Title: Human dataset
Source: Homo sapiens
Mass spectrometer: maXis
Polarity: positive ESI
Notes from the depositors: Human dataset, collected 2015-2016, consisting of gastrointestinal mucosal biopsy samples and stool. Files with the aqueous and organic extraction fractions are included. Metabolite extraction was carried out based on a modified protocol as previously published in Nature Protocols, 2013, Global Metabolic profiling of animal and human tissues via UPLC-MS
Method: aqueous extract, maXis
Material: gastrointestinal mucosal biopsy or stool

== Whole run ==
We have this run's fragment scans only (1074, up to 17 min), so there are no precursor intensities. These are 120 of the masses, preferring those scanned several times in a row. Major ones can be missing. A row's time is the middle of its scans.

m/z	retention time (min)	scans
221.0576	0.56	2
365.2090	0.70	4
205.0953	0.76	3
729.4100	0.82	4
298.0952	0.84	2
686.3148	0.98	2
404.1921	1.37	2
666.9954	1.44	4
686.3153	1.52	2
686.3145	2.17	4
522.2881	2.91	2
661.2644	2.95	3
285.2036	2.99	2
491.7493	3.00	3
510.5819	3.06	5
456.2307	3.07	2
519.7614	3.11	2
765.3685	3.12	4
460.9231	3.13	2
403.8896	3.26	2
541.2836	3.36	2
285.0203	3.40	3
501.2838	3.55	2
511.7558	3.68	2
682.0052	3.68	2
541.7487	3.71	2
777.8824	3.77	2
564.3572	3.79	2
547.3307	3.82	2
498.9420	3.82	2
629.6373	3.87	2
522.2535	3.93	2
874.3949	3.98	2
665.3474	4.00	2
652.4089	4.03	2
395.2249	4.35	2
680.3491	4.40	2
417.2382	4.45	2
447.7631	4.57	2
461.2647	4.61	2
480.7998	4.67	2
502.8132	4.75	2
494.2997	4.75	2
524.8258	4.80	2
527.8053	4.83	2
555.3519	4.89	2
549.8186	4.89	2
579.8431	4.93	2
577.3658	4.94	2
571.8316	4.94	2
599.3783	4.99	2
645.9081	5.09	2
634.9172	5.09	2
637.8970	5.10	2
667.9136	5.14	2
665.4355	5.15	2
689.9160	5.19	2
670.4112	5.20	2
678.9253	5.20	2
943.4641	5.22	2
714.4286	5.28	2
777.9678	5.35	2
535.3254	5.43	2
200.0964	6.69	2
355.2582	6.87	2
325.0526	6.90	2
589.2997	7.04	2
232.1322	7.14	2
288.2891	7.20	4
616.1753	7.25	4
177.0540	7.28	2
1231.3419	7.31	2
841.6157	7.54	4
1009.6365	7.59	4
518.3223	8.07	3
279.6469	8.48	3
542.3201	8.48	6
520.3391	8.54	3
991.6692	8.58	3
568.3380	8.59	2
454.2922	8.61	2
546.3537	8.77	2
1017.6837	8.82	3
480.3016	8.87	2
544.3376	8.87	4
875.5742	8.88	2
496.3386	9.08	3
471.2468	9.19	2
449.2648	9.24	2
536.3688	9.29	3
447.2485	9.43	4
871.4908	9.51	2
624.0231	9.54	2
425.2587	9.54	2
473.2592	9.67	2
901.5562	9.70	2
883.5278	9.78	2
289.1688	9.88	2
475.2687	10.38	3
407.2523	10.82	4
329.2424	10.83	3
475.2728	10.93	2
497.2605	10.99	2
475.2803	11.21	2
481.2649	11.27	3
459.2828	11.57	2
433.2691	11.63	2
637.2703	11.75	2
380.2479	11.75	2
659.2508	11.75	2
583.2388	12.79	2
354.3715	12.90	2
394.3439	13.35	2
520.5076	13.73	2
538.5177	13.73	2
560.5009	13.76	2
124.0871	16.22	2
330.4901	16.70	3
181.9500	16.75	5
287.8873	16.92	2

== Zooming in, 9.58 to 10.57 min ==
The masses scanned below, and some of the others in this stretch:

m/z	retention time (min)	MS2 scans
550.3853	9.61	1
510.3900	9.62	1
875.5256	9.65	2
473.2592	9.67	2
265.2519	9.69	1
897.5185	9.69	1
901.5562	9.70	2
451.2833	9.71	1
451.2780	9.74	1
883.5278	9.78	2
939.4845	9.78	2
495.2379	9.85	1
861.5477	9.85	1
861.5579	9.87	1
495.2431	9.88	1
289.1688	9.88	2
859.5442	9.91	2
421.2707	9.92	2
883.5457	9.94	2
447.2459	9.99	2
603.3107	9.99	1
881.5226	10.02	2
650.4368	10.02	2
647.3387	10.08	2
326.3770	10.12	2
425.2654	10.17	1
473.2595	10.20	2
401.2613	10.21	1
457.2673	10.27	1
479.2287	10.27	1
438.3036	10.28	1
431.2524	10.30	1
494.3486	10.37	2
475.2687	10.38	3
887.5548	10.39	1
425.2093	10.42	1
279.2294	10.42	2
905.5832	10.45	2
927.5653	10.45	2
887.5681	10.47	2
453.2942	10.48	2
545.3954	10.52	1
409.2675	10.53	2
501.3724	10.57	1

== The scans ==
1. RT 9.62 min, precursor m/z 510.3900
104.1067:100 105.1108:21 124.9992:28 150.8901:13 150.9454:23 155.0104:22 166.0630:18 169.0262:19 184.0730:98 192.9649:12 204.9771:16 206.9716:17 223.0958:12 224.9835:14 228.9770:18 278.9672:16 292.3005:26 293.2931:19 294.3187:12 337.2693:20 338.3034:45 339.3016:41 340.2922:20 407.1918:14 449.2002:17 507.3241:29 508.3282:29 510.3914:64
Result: Assigned ions: 184.0730 C5H15NO4P+, 169.0262 C4H10O5P+, 166.0630 C5H13NO3P+, 155.0104 C3H8O5P+, 124.9992 C2H6O4P+, 104.1067 C5H14NO+. Likely formula C26H56NO6P ([M+H]+, ion C26H57NO6P+).

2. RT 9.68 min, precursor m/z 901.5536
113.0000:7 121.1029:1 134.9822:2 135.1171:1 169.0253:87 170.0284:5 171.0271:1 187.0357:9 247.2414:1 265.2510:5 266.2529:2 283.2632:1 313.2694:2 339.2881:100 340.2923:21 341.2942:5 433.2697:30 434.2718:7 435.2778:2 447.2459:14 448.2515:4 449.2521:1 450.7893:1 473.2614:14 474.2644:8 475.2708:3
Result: A weak lead: LPA 19:1, C22H43O7P, [2M+H]+. Another ion of the same compound would help confirm this. Estimated probability 0.67.

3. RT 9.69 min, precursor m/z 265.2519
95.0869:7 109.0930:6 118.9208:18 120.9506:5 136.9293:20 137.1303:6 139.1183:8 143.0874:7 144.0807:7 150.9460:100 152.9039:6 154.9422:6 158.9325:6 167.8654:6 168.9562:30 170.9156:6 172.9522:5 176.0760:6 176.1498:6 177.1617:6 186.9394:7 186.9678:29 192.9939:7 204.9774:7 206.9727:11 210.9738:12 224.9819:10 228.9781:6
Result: Composition C18H33O+; not identified further. A better scan would help confirm this. Much of the strong signal is not assigned to this ion.

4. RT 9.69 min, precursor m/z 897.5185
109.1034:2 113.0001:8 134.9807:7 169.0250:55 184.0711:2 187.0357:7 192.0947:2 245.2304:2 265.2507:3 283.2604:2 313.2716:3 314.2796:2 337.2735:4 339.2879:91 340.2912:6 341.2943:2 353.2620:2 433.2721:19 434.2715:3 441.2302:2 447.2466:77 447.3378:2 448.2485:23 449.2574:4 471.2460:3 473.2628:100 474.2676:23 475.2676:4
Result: Tentative composition C44H83O14P2+. Another ion of the same compound would help confirm this. Estimated probability 0.61.

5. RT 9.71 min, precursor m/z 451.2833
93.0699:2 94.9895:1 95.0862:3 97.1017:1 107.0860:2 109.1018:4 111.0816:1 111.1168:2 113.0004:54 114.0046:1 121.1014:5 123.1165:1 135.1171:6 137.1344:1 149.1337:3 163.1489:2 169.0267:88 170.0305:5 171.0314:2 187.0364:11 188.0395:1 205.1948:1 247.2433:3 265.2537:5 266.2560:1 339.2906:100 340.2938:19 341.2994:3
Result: Elutes with scan 2, and the two masses fit one molecule, C22H43O7P, as [2M+H]+ there and [M+H]+ here. From this scan alone: Peaks explained: 339.2906 C21H39O3+, 187.0364 C4H12O6P+, 135.1171 C10H15+, 113.0004 CH6O4P+. Tentatively CCCCCCCCC=CCCCCCCCC(=O)OCC(O)COP(=O)(O)OC or a related isomer (C22H43O7P, [M+H]+). Estimated probability 0.53. Likely class: Glycerophospholipids.

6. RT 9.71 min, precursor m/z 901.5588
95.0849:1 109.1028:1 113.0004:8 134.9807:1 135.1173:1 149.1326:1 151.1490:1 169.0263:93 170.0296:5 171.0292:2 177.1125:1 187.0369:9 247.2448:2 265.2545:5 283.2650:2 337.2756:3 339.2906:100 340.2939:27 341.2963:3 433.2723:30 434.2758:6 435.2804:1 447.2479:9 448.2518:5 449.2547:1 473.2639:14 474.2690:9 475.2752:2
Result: Tentative composition C44H87O14P2+. Another ion of the same compound would help confirm this. Estimated probability 0.82.

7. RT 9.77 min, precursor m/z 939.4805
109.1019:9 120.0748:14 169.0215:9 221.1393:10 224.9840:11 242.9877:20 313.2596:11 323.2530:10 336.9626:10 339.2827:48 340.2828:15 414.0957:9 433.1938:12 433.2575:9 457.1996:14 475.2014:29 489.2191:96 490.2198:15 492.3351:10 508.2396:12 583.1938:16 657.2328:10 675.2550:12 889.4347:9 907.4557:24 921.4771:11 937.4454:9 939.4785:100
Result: Losses from the precursor: CH4O to 907.4557. Low-mass fragments fit 109.1019 C8H13+. Formula: undetermined. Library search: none.

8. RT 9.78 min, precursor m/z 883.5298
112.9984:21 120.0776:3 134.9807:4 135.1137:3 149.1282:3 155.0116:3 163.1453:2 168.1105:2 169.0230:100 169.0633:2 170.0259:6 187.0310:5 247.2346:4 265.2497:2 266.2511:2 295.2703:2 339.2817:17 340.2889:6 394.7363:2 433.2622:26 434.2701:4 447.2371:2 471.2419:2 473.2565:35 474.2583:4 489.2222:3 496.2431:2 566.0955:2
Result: Tentative composition C45H81NaO13P+. Another ion of the same compound would help confirm this.

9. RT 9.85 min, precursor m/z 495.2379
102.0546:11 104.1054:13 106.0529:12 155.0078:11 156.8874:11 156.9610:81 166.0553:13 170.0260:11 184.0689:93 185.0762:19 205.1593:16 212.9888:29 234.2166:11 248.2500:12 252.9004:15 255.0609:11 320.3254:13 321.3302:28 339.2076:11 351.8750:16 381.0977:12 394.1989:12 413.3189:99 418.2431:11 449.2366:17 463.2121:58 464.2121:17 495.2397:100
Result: Losses from the precursor: CH4O to 463.2121. Low-mass fragments fit 104.1054 C5H14NO+, 102.0546 C4H8NO2+. Formula: undetermined. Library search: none.

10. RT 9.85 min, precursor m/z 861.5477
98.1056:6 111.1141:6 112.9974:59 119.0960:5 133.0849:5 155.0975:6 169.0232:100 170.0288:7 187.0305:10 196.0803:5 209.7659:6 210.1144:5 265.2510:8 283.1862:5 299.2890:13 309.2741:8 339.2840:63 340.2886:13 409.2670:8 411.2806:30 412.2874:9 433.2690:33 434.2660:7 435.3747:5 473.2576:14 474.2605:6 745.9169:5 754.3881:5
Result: Tentative composition C45H82O13P+.

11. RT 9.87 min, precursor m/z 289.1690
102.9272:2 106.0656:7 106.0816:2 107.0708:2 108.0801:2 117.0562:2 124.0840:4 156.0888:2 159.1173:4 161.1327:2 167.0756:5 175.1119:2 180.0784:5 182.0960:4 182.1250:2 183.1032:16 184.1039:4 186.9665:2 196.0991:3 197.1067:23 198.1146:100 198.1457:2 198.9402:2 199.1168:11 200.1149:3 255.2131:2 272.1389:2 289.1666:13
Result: Fragment formulas: 197.1067 C13H13N2+, 182.0960 C13H12N+, 106.0656 C7H8N+. Tentatively DTPD, Cc1ccccc1Nc1ccc(Nc2ccccc2C)cc1 (C20H20N2, [M+H]+). Estimated probability 0.65. Likely class: Benzene and substituted derivatives.
Possible structures for C20H20N2 [M+H]+ (probability): DTPD, Cc1ccccc1Nc1ccc(Nc2ccccc2C)cc1: 0.65; 1-N,4-N-bis(4-methylphenyl)benzene-1,4-diamine, Cc1ccc(Nc2ccc(Nc3ccc(C)cc3)cc2)cc1: 0.08; 1-N,4-N-bis(3-methylphenyl)benzene-1,4-diamine, Cc1cccc(Nc2ccc(Nc3cccc(C)c3)cc2)c1: 0.03; none of these: 0.24

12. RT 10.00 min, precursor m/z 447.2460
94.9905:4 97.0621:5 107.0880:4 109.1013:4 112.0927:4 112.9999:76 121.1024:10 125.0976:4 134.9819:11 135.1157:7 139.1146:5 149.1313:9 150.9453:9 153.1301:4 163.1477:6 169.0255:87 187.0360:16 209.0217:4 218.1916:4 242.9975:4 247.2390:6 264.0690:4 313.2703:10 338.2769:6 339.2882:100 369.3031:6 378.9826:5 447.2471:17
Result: Low-mass fragments fit 163.1477 C12H19+. Formula candidates: C20H41NaO7P+ 0.21. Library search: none.

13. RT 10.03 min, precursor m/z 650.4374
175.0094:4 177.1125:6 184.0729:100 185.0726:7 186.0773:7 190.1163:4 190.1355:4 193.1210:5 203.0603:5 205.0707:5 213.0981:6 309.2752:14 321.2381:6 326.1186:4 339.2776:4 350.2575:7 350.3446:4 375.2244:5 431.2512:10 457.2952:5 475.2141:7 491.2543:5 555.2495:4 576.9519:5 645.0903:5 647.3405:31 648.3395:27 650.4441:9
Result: Fragments: 309.2752 C20H37O2+, 184.0729 C5H15NO4P+. Probably PC 25:1;O, C33H64NO9P, as [M+H]+. Estimated probability 0.76.

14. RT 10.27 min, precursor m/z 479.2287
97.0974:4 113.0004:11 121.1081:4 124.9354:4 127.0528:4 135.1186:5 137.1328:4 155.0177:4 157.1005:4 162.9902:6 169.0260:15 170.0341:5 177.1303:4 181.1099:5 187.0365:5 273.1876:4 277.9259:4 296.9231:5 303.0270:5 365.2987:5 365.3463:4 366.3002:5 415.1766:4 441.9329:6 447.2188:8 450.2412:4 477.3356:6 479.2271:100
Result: Low-mass fragments fit 157.1005 C12H13+, 137.1328 C10H17+. Formula: undetermined. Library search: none.

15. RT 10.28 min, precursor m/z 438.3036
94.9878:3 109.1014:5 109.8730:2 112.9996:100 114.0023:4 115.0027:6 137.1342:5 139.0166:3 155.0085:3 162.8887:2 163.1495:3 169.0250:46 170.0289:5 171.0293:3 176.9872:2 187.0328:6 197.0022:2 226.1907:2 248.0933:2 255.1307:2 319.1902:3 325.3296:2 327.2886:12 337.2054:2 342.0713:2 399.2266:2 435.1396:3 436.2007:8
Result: Low-mass fragments fit 115.0027 C4H3O4+, 109.1014 C8H13+. Formula: undetermined. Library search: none.

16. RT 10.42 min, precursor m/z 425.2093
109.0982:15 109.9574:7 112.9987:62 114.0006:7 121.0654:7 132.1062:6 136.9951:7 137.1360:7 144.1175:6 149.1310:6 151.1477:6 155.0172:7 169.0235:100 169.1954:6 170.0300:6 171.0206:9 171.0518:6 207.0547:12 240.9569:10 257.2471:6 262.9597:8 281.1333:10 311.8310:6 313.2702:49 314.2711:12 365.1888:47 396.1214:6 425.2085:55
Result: Losses from the precursor: C2H4O2 to 365.1888. Low-mass fragments fit 169.1954 C12H25+, 151.1477 C11H19+, 121.0654 C8H9O+. Formula: undetermined. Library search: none.

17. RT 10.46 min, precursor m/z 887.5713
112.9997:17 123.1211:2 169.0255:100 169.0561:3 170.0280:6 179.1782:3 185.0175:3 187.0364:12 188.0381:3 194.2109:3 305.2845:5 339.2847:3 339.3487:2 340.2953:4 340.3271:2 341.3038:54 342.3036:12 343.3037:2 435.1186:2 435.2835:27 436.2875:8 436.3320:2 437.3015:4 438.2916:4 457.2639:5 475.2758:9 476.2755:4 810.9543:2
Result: Tentative composition C44H89O13P2+. Another ion of the same compound would help confirm this. Estimated probability 0.66.

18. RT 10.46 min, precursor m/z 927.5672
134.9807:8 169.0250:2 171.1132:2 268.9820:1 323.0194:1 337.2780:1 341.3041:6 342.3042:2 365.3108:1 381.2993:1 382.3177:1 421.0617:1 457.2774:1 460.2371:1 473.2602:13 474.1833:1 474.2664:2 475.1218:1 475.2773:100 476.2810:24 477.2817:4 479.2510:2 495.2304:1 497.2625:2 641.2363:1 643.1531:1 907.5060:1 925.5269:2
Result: Assigned product ions: 341.3041 C21H41O3+, 134.9807 CH5NaO4P+. Tentative composition C44H90NaO14P2+. Estimated probability 0.88. Likely class: Glycerophospholipids.

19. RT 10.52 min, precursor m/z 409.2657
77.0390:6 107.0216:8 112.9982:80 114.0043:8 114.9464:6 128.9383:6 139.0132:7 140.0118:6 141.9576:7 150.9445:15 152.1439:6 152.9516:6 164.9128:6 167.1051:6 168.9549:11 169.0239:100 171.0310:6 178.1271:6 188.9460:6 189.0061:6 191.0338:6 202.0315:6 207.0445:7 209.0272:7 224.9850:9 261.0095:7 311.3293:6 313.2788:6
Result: Low-mass fragments fit 152.1439 C10H18N+, 77.0390 C6H5+. Formula: undetermined. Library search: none.

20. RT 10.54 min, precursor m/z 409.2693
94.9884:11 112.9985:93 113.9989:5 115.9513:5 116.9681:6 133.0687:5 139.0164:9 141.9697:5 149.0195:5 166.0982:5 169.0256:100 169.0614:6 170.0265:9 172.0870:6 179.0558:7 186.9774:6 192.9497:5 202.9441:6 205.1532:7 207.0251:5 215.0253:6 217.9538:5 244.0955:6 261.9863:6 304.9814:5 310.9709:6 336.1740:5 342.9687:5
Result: Formula candidates: C20H42O6P+ 0.37. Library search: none.

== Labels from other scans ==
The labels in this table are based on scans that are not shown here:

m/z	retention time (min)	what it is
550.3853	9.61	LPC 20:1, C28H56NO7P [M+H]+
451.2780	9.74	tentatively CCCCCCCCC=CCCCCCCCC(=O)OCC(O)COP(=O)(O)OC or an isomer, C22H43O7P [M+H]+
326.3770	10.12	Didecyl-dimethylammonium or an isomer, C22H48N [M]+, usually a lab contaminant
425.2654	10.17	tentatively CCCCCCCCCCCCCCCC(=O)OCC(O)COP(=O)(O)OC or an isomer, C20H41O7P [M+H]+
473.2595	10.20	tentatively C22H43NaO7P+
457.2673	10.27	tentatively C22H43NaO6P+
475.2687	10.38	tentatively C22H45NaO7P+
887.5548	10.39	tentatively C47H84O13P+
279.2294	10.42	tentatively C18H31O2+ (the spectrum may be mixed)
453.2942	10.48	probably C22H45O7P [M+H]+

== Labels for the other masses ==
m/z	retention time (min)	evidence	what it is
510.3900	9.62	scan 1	probably C26H56NO6P [M+H]+
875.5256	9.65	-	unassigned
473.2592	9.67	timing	probably [M+Na]+ of the molecule that gives 451.2780 (tentatively CCCCCCCCC=CCCCCCCCC(=O)OCC(O)COP(=O)(O)OC or an isomer)
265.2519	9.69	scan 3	probably C18H33O+ (the spectrum may be mixed)
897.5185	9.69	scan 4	tentatively C44H83O14P2+
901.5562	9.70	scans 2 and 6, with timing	probably [2M+H]+ of the molecule that gives 451.2833 (tentatively CCCCCCCCC=CCCCCCCCC(=O)OCC(O)COP(=O)(O)OC or an isomer)
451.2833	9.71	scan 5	tentatively CCCCCCCCC=CCCCCCCCC(=O)OCC(O)COP(=O)(O)OC or an isomer, C22H43O7P [M+H]+
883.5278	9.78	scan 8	tentatively C45H81NaO13P+
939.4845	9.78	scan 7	unassigned
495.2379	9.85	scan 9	unassigned
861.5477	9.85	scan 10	tentatively C45H82O13P+
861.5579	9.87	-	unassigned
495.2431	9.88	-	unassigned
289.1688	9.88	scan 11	tentatively DTPD, C20H20N2 [M+H]+, usually a lab contaminant
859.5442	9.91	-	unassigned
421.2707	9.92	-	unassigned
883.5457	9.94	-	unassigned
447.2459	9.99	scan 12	unassigned
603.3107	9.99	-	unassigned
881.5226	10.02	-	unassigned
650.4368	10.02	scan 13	likely PC 25:1;O, C33H64NO9P [M+H]+
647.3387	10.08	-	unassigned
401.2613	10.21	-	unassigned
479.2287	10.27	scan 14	unassigned
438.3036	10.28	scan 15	unassigned
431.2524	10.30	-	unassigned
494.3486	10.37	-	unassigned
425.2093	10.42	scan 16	unassigned
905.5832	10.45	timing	probably [2M+H]+ of the molecule that gives 453.2942 (C22H45O7P)
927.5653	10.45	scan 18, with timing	probably [2M+Na]+ of the molecule that gives 453.2942 (C22H45O7P)
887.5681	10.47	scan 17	tentatively C44H89O13P2+
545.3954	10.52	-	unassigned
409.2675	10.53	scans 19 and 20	unassigned
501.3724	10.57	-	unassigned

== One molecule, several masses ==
- At 9.71 min, 2 masses probably come from one molecule, tentatively CCCCCCCCC=CCCCCCCCC(=O)OCC(O)COP(=O)(O)OC or an isomer (C22H43O7P): 451.2833 [M+H]+ and 901.5562 [2M+H]+.
- At 9.74 min, 2 masses probably come from one molecule, tentatively CCCCCCCCC=CCCCCCCCC(=O)OCC(O)COP(=O)(O)OC or an isomer (C22H43O7P): 451.2780 [M+H]+ and 473.2592 [M+Na]+.
- At 10.48 min, 3 masses probably come from one molecule, C22H45O7P: 453.2942 [M+H]+, 905.5832 [2M+H]+ and 927.5653 [2M+Na]+.